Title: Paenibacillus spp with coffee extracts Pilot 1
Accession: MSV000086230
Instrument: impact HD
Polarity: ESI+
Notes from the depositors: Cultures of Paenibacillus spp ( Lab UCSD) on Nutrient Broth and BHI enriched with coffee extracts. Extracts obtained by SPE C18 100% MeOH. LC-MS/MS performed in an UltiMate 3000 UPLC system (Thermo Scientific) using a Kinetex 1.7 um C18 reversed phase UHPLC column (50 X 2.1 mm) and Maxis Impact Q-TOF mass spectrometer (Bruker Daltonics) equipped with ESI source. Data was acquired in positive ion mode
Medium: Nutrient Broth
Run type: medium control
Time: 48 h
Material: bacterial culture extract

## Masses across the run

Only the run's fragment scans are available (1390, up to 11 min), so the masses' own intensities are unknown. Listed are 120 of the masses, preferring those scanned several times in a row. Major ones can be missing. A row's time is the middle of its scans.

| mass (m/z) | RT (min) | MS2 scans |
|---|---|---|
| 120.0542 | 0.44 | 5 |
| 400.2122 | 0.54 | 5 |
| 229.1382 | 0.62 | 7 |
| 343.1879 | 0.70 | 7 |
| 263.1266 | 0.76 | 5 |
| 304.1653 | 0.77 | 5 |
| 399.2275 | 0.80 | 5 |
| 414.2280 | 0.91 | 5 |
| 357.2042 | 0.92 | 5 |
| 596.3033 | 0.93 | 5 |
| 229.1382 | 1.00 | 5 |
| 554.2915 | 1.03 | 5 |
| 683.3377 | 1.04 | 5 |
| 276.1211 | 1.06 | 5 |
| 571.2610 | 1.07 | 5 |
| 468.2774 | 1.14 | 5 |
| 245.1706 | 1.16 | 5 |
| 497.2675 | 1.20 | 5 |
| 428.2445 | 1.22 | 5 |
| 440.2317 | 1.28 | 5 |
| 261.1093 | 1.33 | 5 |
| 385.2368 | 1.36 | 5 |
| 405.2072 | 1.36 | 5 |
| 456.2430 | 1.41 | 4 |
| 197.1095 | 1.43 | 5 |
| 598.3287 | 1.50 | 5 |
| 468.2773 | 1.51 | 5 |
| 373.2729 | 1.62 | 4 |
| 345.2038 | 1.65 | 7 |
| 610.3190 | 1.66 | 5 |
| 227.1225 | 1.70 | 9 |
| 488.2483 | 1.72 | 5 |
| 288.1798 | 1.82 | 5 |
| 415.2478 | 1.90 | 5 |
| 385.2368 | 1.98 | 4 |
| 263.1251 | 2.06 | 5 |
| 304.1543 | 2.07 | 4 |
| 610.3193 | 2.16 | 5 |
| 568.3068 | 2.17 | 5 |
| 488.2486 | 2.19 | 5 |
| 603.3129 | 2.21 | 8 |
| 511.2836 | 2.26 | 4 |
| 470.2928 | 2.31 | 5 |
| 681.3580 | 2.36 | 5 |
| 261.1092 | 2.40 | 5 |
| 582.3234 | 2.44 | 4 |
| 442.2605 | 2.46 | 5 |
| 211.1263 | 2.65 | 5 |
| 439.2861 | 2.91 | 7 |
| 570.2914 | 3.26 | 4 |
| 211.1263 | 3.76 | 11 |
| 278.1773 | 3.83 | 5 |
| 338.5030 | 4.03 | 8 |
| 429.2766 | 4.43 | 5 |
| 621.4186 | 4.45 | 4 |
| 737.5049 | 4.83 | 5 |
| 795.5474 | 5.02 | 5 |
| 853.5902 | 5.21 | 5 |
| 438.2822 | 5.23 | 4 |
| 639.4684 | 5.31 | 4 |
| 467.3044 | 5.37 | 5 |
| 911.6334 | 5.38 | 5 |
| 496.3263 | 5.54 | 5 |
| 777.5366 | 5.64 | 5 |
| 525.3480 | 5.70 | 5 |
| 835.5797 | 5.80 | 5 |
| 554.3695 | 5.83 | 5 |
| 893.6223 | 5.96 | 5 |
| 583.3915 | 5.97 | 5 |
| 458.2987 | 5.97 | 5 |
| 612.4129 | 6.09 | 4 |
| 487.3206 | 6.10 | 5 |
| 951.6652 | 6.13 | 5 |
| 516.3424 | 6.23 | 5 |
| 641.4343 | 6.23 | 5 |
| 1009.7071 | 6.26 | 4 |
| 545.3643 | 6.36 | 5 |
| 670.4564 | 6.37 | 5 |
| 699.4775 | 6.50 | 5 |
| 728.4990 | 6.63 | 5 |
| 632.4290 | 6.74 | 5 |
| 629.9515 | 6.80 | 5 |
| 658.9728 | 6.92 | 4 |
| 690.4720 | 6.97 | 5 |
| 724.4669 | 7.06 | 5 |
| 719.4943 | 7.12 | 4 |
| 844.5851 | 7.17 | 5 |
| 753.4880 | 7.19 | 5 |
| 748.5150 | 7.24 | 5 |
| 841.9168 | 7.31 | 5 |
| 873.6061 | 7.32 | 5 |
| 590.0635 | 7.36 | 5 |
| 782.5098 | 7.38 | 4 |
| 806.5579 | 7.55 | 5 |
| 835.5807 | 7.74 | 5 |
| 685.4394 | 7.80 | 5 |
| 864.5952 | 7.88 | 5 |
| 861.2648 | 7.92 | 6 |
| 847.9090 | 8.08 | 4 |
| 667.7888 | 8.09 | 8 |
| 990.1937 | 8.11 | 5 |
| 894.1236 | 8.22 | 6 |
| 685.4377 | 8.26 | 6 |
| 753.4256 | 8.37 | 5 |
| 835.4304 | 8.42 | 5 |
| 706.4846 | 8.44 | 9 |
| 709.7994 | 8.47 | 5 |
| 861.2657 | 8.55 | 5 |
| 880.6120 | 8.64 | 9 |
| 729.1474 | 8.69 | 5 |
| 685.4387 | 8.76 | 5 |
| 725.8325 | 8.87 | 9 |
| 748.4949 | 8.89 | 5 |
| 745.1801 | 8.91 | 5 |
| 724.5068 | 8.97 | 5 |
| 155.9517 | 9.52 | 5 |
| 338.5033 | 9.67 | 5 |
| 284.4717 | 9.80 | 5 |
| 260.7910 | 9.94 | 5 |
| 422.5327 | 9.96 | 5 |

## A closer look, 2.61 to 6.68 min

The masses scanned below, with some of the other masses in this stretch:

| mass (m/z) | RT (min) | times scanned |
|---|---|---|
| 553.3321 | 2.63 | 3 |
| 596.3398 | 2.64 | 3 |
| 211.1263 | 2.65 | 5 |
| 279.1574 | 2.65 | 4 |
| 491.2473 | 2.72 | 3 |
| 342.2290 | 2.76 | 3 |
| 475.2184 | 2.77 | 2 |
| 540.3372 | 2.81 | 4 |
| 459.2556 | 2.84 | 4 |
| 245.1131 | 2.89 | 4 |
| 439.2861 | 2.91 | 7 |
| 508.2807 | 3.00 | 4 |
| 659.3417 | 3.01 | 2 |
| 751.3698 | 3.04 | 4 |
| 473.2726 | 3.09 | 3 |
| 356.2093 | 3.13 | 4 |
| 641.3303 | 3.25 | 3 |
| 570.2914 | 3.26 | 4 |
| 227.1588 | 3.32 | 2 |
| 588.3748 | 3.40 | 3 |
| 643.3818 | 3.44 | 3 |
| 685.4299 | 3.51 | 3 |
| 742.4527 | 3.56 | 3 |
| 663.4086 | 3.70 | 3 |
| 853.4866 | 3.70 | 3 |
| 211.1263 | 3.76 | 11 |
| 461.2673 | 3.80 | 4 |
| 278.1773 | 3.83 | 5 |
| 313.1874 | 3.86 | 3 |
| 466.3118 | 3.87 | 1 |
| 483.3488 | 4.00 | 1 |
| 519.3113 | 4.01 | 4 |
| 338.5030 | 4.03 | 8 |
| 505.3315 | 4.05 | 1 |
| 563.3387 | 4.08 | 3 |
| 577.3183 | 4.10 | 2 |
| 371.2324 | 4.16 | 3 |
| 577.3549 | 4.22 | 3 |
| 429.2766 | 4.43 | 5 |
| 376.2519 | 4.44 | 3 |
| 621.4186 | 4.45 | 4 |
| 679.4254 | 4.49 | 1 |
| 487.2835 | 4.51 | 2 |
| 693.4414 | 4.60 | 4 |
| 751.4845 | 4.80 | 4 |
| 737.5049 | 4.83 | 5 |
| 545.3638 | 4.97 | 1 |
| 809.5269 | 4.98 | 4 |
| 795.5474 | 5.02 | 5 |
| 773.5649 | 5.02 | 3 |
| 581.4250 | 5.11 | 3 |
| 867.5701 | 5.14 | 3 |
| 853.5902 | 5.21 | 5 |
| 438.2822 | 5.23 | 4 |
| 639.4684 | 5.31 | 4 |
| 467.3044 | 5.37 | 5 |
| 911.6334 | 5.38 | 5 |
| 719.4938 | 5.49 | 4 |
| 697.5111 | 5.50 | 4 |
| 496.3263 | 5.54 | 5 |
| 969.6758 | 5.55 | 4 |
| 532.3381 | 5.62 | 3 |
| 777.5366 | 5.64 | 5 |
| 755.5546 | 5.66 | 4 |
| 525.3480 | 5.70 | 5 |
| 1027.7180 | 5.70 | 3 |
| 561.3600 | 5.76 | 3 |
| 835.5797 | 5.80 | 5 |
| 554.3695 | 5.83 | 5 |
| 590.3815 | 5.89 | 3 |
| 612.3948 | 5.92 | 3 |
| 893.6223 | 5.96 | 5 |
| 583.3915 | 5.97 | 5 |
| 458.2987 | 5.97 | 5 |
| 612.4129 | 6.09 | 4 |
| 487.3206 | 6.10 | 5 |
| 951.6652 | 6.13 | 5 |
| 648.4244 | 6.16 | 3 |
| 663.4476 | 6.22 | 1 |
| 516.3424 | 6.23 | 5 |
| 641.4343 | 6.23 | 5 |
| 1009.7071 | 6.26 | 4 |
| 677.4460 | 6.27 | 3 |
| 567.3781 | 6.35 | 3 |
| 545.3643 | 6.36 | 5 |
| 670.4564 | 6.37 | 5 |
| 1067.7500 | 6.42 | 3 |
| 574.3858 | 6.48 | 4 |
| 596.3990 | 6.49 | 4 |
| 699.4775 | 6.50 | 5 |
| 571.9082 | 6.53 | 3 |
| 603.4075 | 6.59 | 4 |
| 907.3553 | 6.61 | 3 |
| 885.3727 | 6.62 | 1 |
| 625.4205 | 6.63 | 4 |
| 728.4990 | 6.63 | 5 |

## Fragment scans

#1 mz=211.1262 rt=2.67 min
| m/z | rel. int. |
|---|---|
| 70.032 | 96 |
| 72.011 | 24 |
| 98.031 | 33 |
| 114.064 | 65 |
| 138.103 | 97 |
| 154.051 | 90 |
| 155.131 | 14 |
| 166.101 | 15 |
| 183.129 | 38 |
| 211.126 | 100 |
No formula scored well. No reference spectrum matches.

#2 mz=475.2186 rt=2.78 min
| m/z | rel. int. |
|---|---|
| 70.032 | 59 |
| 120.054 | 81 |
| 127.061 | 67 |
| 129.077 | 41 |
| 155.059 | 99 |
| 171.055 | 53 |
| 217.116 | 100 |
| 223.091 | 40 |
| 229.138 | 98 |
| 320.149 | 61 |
No formula scored well. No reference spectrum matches.

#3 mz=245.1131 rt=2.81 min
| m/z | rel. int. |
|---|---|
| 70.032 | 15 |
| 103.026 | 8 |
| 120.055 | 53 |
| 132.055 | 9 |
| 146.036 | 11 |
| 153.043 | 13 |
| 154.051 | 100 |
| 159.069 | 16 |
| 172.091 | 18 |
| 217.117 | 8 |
Fragments with one fitting formula: 132.055 C7H6N3+. No formula scored well. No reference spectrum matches.

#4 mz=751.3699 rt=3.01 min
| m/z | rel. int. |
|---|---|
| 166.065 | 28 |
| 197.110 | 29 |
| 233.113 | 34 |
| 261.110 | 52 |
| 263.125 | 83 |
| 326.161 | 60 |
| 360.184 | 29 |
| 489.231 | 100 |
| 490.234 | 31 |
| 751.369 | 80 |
Ion formula probably C38H51N6O10+. The call may need more than this one scan. (p = 0.60).
Possible structures for C38H50N6O10 [M+H]+ (probability):
- CC(C)C(NC(=O)C1CCCN1C(=O)C(N)Cc1ccc(O)cc1)C(=O)NC(CCC(=O)O)C(=O)N1CCCC1C(=O)NC(Cc1ccccc1)C(=O)O, p=0.42
- not listed, p=0.58
Assigned peaks:
- 166.065: C12H8N+
- 233.113: C9H17N2O5+
- 261.110: C11H13N6O2+
- 263.125: C11H15N6O2+
- 489.231: C19H33N6O9+
- 751.369: C38H51N6O10+ precursor

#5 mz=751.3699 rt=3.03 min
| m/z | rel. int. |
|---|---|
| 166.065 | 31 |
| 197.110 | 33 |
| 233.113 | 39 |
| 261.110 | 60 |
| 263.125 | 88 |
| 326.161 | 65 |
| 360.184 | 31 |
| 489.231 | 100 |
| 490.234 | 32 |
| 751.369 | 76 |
Ion formula probably C38H51N6O10+. The call may need more than this one scan. (p = 0.61).
Possible structures for C38H50N6O10 [M+H]+ (probability):
- CC(C)C(NC(=O)C1CCCN1C(=O)C(N)Cc1ccc(O)cc1)C(=O)NC(CCC(=O)O)C(=O)N1CCCC1C(=O)NC(Cc1ccccc1)C(=O)O, p=0.42
- not listed, p=0.58
Assigned peaks:
- 166.065: C12H8N+
- 233.113: C9H17N2O5+
- 261.110: C11H13N6O2+
- 263.125: C11H15N6O2+
- 489.231: C19H33N6O9+
- 751.369: C38H51N6O10+ precursor

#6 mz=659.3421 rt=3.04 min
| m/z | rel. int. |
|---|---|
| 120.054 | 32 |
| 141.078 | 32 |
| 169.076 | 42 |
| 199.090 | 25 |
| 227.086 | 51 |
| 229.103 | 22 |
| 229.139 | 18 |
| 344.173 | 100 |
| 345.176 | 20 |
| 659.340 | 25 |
Ion formula probably C32H47N6O9+. The call may need more than this one scan. (p = 0.76).
Possible structures for C32H46N6O9 [M+H]+ (probability):
- CC(N)C(=O)N1CCCC1C(=O)NC(Cc1ccccc1)C(=O)N1CCCC1C(=O)NC(CCC(=O)O)C(=O)NC(C(=O)O)C(C)C (in silico), p=0.17
- not listed, p=0.83
Assigned peaks:
- 169.076: C11H9N2+
- 229.103: C6H17N2O7+
- 344.173: C17H22N5O3+
- 659.340: C32H47N6O9+ precursor

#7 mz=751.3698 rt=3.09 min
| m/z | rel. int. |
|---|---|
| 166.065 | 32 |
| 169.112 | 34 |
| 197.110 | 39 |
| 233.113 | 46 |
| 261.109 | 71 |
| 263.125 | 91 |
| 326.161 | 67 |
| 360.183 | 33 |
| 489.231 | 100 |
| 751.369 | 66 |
Ion formula probably C38H51N6O10+. The call may need more than this one scan. (p = 0.59).
Possible structures for C38H50N6O10 [M+H]+ (probability):
- CC(C)C(NC(=O)C1CCCN1C(=O)C(N)Cc1ccc(O)cc1)C(=O)NC(CCC(=O)O)C(=O)N1CCCC1C(=O)NC(Cc1ccccc1)C(=O)O, p=0.42
- not listed, p=0.58
Assigned peaks:
- 166.065: C12H8N+
- 233.113: C9H17N2O5+
- 263.125: C11H15N6O2+
- 489.231: C19H33N6O9+
- 751.369: C38H51N6O10+ precursor

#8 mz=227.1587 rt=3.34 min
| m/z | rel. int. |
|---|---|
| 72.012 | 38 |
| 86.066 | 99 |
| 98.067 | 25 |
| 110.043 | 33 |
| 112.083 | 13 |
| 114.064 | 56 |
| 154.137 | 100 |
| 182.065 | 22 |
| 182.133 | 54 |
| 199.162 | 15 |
No formula scored well. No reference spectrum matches.

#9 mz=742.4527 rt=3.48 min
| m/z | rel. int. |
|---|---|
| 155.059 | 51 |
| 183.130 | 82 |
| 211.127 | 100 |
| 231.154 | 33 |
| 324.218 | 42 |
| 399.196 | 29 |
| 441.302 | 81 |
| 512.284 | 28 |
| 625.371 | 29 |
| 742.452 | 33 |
Ion formula probably C38H60N7O8+. The call may need more than this one scan. (p = 0.51).
Possible structures for C38H59N7O8 [M+H]+ (probability):
- CCC(C)C(NC(=O)C(NC(=O)C1CCCN1C(=O)C(Cc1ccccc1)NC(=O)C1CCCN1C(=O)CN)C(C)CC)C(=O)NC(C(=O)O)C(C)C, p=0.11
- CCC(C)C(NC(=O)C1CCCN1C(=O)C(Cc1ccccc1)NC(=O)C1CCCN1C(=O)CN)C(=O)NC(CC(C)C)C(=O)NC(C(=O)O)C(C)C, p=0.06
- not listed, p=0.83
Assigned peaks:
- 399.196: C27H27O3+
- 512.284: C22H38N7O7+
- 742.452: C38H60N7O8+ precursor

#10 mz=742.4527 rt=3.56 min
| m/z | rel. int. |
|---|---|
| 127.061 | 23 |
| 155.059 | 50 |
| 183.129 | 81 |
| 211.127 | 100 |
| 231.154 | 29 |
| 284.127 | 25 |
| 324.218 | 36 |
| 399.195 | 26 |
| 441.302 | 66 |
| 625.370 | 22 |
Ion formula probably C38H60N7O8+. The call may need more than this one scan. (p = 0.51).
Possible structures for C38H59N7O8 [M+H]+ (probability):
- CCC(C)C(NC(=O)C(NC(=O)C1CCCN1C(=O)C(Cc1ccccc1)NC(=O)C1CCCN1C(=O)CN)C(C)CC)C(=O)NC(C(=O)O)C(C)C, p=0.11
- CCC(C)C(NC(=O)C1CCCN1C(=O)C(Cc1ccccc1)NC(=O)C1CCCN1C(=O)CN)C(=O)NC(CC(C)C)C(=O)NC(C(=O)O)C(C)C, p=0.06
- not listed, p=0.83
Assigned peaks:
- 127.061: C4H7N4O+
- 399.195: C27H27O3+

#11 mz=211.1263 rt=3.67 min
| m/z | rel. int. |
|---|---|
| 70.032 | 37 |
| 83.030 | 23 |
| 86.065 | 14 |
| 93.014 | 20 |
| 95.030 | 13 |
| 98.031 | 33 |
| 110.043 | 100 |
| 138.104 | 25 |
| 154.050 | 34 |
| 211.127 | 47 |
No formula scored well. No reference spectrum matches.

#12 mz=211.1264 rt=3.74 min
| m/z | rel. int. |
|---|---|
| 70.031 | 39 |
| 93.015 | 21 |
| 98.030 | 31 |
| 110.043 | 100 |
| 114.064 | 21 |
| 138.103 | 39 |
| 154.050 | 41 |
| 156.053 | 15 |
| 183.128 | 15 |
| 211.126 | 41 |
No formula scored well. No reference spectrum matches.

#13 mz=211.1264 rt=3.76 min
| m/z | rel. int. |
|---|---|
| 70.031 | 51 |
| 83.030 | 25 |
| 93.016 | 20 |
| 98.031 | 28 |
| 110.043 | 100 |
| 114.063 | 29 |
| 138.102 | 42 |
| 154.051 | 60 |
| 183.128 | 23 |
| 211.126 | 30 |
No formula scored well. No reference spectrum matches.

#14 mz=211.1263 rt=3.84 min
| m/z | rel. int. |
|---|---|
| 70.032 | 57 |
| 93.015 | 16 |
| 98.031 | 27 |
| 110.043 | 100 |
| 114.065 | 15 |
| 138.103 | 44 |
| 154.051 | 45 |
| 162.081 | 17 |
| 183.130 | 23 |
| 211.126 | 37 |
Precursor loses CO to 183.130. No formula scored well. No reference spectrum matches.

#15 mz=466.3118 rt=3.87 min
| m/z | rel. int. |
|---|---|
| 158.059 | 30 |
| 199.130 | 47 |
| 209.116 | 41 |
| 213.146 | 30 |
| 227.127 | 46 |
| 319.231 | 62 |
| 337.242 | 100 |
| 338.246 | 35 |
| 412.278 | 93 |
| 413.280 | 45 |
Precursor loses 3 H2O to 412.278. No formula scored well. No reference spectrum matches.

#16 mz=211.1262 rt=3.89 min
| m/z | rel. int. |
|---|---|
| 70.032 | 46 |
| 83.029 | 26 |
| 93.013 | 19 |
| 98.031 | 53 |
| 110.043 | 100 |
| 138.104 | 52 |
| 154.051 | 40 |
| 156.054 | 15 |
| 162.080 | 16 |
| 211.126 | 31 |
No formula scored well. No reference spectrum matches.

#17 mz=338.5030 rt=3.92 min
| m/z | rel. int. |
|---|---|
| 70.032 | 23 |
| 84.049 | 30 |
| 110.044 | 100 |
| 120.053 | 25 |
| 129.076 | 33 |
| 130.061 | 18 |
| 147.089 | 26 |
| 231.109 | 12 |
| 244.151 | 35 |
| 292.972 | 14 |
No formula scored well. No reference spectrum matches.

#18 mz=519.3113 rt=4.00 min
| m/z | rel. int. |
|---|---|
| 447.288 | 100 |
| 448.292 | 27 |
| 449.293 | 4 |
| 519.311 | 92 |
Ion formula probably C31H44NaO5+. This scan alone may not settle the call. (p = 0.57)

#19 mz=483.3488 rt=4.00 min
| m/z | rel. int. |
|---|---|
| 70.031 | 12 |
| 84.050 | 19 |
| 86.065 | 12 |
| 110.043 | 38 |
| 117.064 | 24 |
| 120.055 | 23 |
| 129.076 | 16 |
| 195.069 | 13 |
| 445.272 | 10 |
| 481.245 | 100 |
Ion formula probably C31H47O4+. This scan alone may not settle the call. Much of the strong signal is not assigned to this ion.

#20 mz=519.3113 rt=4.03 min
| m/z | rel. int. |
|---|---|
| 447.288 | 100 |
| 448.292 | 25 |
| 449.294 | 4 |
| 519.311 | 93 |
Ion formula probably C31H44NaO5+. This scan alone may not settle the call. (p = 0.70)

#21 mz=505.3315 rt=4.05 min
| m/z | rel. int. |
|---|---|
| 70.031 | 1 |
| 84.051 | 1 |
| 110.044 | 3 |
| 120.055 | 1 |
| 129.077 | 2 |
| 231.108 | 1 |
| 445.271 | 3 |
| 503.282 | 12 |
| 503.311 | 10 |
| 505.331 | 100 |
Ion formula probably C31H46NaO4+. Another ion of the same compound would help confirm this.

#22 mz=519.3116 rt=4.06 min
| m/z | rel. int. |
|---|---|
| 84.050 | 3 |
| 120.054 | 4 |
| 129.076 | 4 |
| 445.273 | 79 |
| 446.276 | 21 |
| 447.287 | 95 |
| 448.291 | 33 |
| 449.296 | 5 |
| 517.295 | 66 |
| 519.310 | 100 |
Ion formula probably C31H44NaO5+. This scan alone may not settle the call. (p = 0.70)

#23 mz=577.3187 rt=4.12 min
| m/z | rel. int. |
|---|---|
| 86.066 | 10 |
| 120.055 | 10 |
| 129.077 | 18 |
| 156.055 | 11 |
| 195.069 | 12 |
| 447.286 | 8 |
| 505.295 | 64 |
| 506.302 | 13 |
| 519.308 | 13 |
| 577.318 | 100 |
Fragments with one fitting formula: 156.055 C9H6N3+. No formula scored well. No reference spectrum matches.

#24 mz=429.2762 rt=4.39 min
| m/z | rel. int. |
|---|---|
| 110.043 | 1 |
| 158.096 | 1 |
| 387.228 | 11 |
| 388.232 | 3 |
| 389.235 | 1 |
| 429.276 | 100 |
Ion formula probably C25H37N2O4+. (p = 0.60).
Assigned peaks:
- 158.096: C11H12N+
- 387.228: C22H31N2O4+
- 429.276: C25H37N2O4+ precursor

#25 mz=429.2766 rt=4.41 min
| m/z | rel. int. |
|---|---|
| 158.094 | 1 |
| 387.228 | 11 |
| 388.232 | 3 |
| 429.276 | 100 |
Ion formula probably C25H37N2O4+. (p = 0.60).
Assigned peaks:
- 387.228: C22H31N2O4+
- 429.276: C25H37N2O4+ precursor

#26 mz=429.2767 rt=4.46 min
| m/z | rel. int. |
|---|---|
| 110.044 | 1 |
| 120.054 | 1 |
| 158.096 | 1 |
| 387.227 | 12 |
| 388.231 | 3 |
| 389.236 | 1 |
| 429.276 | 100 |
Ion formula probably C25H37N2O4+. (p = 0.60).
Assigned peaks:
- 158.096: C11H12N+
- 387.227: C22H31N2O4+
- 429.276: C25H37N2O4+ precursor

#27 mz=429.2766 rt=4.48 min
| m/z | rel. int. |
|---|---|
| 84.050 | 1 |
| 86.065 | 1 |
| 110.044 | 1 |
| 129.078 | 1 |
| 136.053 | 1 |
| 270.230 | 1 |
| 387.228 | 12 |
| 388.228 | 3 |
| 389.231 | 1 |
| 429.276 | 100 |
Ion formula probably C25H37N2O4+. (p = 0.60).
Assigned peaks:
- 387.228: C22H31N2O4+
- 429.276: C25H37N2O4+ precursor

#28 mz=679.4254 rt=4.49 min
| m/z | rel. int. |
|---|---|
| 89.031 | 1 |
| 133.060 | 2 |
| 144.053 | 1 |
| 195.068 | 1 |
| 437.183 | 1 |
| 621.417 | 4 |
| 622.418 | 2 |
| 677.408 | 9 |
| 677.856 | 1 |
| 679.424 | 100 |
Ion formula probably C32H64NaO13+.

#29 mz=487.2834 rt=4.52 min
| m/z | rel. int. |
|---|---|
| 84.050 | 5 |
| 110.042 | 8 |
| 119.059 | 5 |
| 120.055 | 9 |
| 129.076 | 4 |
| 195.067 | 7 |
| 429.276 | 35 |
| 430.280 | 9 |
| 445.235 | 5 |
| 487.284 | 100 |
Precursor loses C3H6 to 445.235. Fragments with one fitting formula: 120.055 C6H6N3+. No formula scored well. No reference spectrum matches.

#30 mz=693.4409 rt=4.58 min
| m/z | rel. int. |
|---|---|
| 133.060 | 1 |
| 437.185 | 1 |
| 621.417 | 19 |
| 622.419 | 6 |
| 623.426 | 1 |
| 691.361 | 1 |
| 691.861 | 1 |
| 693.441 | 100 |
Likely CCCCCCCCCCOCCOCCOCCOCCOCCOCCOCCOCCOCCOCCOCCC(=O)O or a close isomer (C33H66O13, [M+Na]+). (p = 0.71).
Assigned peaks:
- 621.417: C30H62NaO11+
- 693.441: C33H66NaO13+ precursor

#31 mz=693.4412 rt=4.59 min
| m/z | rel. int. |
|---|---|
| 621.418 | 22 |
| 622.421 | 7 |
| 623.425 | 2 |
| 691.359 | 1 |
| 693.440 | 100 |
Ion formula probably C33H66NaO13+. (p = 0.62).
Possible structures for C33H66O13 [M+Na]+ (probability):
- CC(O)COC(C)COC(C)COC(C)COC(C)COC(C)COC(C)COC(C)COC(C)COC(C)COCCC(=O)O, p=0.49
- not listed, p=0.51

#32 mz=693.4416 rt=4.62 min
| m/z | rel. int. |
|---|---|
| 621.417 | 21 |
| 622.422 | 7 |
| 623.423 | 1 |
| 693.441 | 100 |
Likely CCCCCCCCCCOCCOCCOCCOCCOCCOCCOCCOCCOCCOCCOCCC(=O)O or a close isomer (C33H66O13, [M+Na]+). (p = 0.71).
Assigned peaks:
- 621.417: C30H62NaO11+
- 693.441: C33H66NaO13+ precursor

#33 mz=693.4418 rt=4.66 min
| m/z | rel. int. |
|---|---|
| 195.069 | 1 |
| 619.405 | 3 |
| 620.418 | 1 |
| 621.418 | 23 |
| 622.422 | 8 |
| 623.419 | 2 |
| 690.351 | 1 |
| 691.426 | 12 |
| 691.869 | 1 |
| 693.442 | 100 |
[M+Na]+ of C33H66O13; a weak lead is CCCCCCCCCCOCCOCCOCCOCCOCCOCCOCCOCCOCCOCCOCCC(=O)O or something close to it. (p = 0.55)

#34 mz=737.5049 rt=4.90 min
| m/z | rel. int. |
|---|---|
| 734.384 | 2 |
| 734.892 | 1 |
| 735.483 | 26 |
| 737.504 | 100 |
Ranked ion formulas (unconfirmed): C36H74NaO13+ 0.12. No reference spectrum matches.

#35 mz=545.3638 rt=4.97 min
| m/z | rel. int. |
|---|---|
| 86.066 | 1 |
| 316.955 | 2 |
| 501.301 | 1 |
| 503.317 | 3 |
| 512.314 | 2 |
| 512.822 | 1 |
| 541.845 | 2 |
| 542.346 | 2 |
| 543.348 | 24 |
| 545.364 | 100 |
Precursor loses C3H6 to 503.317. Ranked ion formulas (unconfirmed): C36H49O4+ 0.16. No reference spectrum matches.

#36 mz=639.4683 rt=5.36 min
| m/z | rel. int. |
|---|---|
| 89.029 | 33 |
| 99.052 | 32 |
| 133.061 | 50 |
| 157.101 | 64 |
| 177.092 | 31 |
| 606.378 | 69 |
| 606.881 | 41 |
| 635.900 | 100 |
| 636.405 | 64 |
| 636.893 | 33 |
Fragments with one fitting formula: 157.101 C12H13+. No formula scored well. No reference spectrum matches.

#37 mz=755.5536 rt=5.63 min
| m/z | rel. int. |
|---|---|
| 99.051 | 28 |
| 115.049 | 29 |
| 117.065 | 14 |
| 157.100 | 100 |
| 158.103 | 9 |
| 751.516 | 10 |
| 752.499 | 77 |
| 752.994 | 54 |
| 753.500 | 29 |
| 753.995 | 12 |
Fragments with one fitting formula: 157.100 C12H13+, 117.065 C4H9N2O2+. No formula scored well. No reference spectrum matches.

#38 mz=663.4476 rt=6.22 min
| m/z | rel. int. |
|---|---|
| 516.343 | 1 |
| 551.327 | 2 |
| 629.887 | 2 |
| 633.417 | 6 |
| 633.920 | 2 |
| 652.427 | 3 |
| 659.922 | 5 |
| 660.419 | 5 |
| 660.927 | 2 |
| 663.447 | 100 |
No formula scored well. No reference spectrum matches.

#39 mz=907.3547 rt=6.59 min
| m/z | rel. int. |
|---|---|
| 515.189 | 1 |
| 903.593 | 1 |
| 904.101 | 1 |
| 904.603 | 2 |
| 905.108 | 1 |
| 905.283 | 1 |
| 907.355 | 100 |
Ion formula probably C42H60NaO20+. This scan alone may not settle the call.

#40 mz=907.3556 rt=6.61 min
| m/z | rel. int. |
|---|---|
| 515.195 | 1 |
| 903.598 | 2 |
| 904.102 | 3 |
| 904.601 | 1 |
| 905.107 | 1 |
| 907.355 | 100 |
Ion formula probably C42H60NaO20+. This scan alone may not settle the call.

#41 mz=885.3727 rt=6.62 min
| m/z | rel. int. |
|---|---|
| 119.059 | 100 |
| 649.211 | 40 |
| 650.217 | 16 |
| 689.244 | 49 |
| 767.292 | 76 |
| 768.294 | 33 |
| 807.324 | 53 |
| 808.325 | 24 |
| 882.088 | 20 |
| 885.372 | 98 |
Ion formula probably C42H61O20+. Another ion of the same compound would help confirm this.

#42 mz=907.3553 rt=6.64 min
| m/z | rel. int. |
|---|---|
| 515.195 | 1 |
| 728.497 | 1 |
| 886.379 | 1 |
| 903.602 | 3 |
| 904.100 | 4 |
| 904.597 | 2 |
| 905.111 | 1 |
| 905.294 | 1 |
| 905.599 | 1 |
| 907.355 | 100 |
Ion formula probably C42H60NaO20+. This scan alone may not settle the call.

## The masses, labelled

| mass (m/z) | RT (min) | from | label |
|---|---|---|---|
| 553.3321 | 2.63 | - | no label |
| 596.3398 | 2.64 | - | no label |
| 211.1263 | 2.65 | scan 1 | no label |
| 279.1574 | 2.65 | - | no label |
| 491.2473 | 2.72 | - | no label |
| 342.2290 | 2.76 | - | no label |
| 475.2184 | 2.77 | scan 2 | no label |
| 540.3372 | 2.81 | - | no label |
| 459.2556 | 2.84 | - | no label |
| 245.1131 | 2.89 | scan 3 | no label |
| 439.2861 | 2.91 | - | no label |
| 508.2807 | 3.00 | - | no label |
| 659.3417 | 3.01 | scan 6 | tentatively C32H47N6O9+ |
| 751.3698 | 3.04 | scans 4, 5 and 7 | tentatively C38H51N6O10+ |
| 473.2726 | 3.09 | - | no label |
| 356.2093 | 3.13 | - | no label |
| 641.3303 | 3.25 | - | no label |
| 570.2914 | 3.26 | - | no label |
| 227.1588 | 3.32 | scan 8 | no label |
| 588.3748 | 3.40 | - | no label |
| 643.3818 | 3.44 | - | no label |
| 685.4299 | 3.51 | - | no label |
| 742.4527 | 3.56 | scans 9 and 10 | tentatively C38H60N7O8+ |
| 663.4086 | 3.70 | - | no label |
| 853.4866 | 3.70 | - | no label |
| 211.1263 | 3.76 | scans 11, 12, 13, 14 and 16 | no label |
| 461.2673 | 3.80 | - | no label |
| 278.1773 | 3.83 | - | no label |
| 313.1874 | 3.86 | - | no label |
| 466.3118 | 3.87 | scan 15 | no label |
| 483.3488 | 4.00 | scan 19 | tentatively C31H47O4+ (the spectrum may be mixed) |
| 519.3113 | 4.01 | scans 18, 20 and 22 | tentatively C31H44NaO5+ |
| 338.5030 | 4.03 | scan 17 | no label |
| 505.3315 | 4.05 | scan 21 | tentatively C31H46NaO4+ |
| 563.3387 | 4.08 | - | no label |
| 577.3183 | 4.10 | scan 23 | no label |
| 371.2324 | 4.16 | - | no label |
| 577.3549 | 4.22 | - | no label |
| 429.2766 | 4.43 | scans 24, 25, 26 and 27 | tentatively C25H37N2O4+ |
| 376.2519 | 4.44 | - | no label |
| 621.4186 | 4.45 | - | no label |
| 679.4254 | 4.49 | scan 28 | tentatively C32H64NaO13+ |
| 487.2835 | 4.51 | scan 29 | no label |
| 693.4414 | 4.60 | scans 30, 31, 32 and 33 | likely CCCCCCCCCCOCCOCCOCCOCCOCCOCCOCCOCCOCCOCCOCCC(=O)O or an isomer, C33H66O13 [M+Na]+, usually a lab contaminant |
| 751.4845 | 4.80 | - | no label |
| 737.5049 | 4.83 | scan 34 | no label |
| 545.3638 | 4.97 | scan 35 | no label |
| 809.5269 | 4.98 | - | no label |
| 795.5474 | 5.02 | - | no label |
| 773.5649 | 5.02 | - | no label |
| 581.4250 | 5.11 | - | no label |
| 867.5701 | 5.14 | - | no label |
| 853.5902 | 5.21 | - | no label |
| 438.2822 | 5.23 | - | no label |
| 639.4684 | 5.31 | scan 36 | no label |
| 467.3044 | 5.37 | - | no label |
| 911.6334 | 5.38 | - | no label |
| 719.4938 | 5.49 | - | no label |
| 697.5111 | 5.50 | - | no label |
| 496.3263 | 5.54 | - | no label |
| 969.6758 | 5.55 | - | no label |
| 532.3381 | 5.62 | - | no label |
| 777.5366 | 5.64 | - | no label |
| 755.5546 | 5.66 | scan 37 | no label |
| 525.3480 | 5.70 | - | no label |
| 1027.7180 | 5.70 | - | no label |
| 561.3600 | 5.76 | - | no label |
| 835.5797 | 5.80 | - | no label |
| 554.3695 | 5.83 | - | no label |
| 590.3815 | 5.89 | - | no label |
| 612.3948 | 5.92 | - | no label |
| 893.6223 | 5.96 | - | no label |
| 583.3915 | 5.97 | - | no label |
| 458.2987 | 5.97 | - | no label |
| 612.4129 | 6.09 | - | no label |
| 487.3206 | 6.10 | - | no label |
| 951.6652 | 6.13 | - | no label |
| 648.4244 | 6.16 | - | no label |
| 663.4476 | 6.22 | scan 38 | no label |
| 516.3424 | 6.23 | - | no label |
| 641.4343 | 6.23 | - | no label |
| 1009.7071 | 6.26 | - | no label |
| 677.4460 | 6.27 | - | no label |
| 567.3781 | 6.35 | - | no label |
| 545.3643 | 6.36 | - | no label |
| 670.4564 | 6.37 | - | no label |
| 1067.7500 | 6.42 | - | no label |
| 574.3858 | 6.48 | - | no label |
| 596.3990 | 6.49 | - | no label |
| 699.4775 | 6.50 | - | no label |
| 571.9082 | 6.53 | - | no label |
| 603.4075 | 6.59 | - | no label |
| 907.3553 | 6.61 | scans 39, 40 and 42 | tentatively C42H60NaO20+ |
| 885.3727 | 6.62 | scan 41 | tentatively C42H61O20+ |
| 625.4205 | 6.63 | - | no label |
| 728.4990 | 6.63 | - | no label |